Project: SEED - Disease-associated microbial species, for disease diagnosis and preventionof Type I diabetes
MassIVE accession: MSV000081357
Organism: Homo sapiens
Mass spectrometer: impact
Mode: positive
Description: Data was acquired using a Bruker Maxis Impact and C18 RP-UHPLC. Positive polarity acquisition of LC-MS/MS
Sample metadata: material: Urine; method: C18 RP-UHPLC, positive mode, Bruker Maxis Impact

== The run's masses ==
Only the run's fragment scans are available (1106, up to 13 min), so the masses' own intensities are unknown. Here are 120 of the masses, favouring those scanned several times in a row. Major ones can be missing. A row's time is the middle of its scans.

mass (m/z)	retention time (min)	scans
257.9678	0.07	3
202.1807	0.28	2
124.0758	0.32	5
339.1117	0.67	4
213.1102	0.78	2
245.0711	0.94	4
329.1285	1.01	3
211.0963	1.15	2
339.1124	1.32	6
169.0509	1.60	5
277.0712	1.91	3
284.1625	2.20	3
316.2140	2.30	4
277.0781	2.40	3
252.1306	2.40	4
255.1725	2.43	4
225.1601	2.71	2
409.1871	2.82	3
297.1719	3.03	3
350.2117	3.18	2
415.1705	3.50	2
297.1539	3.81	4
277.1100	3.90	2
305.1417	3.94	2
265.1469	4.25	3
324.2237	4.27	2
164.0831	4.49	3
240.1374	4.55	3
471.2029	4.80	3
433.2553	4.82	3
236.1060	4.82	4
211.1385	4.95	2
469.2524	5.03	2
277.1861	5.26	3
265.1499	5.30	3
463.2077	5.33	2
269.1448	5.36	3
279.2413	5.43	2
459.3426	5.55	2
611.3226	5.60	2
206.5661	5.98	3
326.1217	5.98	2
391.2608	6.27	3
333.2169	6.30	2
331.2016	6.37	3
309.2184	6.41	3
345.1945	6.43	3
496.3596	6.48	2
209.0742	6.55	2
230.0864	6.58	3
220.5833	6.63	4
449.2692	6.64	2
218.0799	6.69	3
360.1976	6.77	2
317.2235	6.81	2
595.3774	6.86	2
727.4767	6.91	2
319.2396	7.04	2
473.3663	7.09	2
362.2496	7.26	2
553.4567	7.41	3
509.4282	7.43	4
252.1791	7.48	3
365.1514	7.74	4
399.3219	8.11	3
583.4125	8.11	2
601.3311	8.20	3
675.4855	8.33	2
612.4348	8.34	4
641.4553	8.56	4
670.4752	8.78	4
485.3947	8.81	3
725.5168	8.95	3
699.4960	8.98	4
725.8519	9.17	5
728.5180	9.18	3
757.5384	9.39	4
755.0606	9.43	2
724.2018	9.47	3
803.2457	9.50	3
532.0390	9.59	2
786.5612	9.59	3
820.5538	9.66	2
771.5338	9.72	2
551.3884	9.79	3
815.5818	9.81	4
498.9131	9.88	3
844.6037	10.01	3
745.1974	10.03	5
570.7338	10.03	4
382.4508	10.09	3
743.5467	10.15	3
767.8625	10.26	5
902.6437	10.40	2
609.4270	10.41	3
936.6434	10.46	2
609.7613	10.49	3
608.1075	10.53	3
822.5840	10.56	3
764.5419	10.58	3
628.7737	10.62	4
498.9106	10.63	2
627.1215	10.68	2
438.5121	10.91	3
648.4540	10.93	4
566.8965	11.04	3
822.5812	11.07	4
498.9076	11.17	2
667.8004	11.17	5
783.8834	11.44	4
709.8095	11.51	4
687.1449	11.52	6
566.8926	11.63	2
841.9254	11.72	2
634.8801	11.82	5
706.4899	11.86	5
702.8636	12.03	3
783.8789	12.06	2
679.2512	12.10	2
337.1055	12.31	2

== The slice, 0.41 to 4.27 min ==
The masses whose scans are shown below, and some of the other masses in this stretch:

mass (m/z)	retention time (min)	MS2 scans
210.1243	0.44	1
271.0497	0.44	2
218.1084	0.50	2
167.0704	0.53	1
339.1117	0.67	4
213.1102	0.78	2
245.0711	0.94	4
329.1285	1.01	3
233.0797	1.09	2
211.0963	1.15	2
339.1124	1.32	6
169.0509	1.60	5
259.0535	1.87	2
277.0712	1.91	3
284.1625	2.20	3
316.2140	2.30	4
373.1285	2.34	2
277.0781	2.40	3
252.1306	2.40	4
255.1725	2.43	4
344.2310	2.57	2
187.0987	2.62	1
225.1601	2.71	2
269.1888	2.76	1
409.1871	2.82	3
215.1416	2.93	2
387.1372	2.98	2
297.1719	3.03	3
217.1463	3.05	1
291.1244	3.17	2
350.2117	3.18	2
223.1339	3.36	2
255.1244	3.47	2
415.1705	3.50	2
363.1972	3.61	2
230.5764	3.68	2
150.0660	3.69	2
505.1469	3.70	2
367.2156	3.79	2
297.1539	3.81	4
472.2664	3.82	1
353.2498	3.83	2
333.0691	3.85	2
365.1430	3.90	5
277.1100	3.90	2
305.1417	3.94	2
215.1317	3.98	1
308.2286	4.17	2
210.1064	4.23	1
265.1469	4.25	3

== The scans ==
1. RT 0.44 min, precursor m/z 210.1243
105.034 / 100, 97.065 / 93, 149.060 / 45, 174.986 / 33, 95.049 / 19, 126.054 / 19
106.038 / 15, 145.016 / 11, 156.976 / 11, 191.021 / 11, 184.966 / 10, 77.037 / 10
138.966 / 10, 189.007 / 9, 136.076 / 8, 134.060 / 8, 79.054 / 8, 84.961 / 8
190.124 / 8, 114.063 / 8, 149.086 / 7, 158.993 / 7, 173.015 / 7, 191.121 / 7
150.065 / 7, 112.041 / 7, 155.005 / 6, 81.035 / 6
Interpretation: Best ion formula, uncertain: C10H16N3O2+. This ion alone may not settle the call. Estimated probability 0.63.

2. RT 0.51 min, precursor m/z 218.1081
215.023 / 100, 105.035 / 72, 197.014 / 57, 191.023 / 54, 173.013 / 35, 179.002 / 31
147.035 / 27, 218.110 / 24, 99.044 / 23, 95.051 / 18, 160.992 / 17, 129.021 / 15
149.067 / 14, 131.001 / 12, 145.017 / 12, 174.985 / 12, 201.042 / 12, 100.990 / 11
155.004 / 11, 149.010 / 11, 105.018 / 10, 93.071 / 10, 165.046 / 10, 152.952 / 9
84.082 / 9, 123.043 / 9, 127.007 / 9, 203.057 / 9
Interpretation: Small ions: 93.071 C7H9+, 84.082 C5H10N+.

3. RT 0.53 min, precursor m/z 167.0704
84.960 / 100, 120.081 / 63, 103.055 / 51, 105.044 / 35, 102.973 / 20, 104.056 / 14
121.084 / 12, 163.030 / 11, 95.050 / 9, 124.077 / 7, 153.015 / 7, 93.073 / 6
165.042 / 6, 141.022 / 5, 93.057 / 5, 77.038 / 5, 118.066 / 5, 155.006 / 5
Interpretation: Mass differences fit CH2O2 + H2O to 103.055.

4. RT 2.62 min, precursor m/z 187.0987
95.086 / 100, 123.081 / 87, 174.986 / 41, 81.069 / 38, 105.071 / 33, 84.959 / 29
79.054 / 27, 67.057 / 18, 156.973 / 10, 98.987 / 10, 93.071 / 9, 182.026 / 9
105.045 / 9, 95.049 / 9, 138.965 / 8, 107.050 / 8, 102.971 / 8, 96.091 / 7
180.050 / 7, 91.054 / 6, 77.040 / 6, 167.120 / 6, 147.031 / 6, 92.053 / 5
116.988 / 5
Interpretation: C9H15O4+; most likely C9H14O4 as [M+H]+. No structure assigned. A better scan would help confirm this. Estimated probability 0.89.

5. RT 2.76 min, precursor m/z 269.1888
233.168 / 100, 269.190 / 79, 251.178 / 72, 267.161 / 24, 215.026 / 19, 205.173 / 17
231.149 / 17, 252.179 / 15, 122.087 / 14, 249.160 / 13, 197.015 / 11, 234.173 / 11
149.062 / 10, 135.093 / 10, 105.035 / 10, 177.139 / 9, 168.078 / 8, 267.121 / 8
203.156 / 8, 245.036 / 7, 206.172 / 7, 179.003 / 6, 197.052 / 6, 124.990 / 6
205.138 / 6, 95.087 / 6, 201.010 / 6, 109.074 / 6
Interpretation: Formula candidates: C14H25N2O3+ 0.60. Top candidate: [M+H]+ of C14H24N2O3. If C14H25N2O3+: fragments: 251.178 C14H23N2O2+, 233.168 C14H21N2O+. Mass differences fit H2O to 251.178, 2 H2O to 233.168, CH2O2 + H2O to 205.173.

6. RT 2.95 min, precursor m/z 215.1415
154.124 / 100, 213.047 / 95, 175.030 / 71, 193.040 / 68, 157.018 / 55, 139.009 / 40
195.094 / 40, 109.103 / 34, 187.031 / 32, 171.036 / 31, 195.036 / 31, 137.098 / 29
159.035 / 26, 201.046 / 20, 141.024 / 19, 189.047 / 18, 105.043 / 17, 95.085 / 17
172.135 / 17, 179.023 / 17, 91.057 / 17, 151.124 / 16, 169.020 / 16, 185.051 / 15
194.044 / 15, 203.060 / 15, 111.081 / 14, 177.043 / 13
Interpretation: Mass differences fit HNCO to 172.135, CH2O2 + H2O to 151.124. Small ions: 172.135 C9H18NO2+, 151.124 C9H15N2+, 109.103 C8H13+.

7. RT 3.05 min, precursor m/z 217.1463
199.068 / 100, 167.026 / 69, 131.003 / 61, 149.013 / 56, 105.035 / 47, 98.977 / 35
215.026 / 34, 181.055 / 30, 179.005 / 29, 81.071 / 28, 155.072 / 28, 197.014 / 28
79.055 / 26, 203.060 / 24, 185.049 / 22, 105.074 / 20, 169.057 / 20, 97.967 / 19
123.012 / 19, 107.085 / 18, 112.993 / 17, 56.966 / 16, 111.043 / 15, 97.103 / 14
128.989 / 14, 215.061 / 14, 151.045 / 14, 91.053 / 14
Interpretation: Assigned product ions: 107.085 C8H11+, 105.035 C7H5O+, 81.071 C6H9+, 79.055 C6H7+. Best ion formula, uncertain: C11H21O4+. Some main peaks are unassigned, so the spectrum may be mixed.

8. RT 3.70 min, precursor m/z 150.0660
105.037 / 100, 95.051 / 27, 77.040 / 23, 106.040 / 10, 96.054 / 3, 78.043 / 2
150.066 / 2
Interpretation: Fragment formulas: 95.051 C6H7O+, 77.040 C6H5+. C7H8N3O+; most likely C7H7N3O as [M+H]+. No structure assigned. Some main peaks are unassigned, so the spectrum may be mixed.

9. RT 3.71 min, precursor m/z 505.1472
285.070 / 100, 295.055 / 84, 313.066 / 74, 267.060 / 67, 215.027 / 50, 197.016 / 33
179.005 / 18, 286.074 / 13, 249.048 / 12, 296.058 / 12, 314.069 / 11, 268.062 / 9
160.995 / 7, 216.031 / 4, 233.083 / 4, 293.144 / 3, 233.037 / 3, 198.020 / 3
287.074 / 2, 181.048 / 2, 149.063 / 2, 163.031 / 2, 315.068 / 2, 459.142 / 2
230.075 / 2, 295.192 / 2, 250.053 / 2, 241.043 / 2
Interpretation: Probably not a sample metabolite as such: iron adduct ion, FeC17H34N2O10Na+. Estimated probability 0.68.

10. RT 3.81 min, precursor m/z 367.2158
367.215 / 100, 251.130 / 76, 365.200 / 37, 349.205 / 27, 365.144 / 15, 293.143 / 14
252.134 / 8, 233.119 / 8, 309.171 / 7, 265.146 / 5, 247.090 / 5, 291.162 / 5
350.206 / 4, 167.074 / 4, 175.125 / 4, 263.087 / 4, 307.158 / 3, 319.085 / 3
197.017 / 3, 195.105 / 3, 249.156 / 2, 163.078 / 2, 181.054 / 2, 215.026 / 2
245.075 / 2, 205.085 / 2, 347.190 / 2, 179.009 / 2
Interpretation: Best ion formula, uncertain: C20H31O6+. Estimated probability 0.64.

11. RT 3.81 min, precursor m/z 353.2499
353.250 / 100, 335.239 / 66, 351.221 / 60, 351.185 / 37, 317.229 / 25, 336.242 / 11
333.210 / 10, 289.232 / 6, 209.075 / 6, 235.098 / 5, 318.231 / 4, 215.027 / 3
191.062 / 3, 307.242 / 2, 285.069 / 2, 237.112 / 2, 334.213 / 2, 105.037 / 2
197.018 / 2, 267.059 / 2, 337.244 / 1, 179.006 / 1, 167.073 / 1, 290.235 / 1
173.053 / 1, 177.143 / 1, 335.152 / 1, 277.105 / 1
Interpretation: Mass differences fit H2O to 335.239, 2 H2O to 317.229.

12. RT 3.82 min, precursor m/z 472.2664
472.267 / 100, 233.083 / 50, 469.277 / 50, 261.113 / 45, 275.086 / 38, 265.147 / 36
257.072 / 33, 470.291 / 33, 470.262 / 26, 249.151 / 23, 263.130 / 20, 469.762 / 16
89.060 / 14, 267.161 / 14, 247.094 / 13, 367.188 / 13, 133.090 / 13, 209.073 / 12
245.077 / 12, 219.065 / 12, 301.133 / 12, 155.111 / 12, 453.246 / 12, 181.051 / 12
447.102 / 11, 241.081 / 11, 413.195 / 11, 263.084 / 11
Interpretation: Mass differences fit C3H9N to 413.195. Small ions: 89.060 C4H9O2+.

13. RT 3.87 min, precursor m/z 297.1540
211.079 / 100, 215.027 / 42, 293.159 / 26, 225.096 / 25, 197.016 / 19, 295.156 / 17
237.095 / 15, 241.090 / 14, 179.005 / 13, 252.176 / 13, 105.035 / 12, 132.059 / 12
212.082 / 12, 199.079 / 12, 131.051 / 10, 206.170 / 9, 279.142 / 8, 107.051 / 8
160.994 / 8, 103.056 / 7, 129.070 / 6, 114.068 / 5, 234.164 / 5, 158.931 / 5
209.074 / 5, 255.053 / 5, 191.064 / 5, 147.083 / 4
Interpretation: Likely metal adduct ion. A better scan would help confirm this. Estimated probability 0.54.

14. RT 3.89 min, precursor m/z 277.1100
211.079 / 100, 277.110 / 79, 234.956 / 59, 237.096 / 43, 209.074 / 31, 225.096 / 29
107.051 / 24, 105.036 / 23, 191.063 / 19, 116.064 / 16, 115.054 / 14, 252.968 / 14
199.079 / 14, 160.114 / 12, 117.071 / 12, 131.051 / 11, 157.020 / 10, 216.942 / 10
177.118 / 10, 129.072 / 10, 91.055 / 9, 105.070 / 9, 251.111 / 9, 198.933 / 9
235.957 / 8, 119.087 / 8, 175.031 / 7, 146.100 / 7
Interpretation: Mass differences fit C6H10O4 to 131.051.

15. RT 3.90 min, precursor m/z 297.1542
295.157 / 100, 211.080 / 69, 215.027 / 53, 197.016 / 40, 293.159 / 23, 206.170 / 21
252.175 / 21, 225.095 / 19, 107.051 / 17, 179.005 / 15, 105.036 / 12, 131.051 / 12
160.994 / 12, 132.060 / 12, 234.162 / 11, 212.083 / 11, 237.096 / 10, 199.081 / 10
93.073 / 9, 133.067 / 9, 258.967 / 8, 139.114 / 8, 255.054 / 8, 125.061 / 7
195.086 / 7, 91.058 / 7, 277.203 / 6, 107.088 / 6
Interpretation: Likely metal adduct ion. A better scan would help confirm this. Estimated probability 0.53.

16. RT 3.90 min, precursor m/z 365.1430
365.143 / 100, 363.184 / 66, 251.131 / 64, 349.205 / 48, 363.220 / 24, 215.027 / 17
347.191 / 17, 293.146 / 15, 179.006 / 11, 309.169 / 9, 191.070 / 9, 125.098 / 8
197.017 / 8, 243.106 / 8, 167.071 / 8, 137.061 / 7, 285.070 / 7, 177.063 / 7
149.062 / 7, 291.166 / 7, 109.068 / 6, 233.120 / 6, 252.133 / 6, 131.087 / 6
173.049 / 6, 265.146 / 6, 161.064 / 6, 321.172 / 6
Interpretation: Best ion formula, uncertain: C19H22N2NaO4+. This ion alone may not settle the call.

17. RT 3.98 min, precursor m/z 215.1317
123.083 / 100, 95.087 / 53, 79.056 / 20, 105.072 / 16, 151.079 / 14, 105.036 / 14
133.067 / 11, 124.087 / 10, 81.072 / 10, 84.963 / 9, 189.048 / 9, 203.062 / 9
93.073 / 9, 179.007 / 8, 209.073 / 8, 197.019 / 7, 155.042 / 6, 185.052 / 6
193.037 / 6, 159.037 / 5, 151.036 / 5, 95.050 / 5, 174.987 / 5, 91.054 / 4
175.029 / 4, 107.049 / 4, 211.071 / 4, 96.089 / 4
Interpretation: Small ions: 95.087 C7H11+, 79.056 C6H7+.

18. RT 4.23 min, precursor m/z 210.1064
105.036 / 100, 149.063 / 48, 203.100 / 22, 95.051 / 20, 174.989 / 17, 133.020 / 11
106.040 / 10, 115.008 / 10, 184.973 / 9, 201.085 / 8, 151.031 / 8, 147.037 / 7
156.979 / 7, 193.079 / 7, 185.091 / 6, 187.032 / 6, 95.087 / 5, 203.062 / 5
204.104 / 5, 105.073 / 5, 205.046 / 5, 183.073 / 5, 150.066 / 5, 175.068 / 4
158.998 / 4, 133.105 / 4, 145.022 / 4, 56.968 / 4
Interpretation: Small ions: 95.087 C7H11+.

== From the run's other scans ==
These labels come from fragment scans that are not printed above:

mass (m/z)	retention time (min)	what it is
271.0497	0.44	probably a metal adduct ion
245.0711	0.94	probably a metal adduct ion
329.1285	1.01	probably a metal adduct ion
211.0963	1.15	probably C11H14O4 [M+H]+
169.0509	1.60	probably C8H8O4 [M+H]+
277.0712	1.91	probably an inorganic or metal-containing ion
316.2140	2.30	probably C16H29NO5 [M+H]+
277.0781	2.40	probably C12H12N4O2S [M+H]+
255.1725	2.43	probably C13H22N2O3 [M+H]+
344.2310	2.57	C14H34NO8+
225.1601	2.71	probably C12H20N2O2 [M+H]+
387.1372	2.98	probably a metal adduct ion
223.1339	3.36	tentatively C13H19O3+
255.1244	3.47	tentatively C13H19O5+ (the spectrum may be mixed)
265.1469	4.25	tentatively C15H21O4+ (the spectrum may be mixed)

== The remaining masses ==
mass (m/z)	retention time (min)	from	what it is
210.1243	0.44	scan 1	tentatively C10H16N3O2+
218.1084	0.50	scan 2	unknown
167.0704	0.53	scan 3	unknown
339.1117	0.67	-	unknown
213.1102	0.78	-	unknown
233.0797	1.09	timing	probably [M+Na]+ of the molecule that gives 211.0963 (C11H14O4)
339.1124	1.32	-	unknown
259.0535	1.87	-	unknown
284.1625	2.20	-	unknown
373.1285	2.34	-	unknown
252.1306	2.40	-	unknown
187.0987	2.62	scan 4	probably C9H14O4 [M+H]+
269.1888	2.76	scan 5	unknown
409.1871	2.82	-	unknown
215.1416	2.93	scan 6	unknown
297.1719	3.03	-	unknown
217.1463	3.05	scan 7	tentatively C11H21O4+ (the spectrum may be mixed)
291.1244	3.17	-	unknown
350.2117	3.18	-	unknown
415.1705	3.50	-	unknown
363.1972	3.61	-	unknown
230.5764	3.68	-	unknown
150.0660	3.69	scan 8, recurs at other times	probably C7H7N3O [M+H]+ (the spectrum may be mixed) (perhaps background, or a peak's tail)
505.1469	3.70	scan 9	probably an iron adduct ion
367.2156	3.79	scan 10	tentatively C20H31O6+
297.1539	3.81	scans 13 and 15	probably a metal adduct ion
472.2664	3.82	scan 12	unknown
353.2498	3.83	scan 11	unknown
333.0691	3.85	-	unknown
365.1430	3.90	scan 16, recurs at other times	tentatively C19H22N2NaO4+ (perhaps background, or a peak's tail)
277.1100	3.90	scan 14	unknown
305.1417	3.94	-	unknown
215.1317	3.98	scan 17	unknown
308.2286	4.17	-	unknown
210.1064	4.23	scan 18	unknown

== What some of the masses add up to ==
- At 1.15 min, 2 masses probably come from one molecule, C11H14O4: 211.0963 [M+H]+ and 233.0797 [M+Na]+.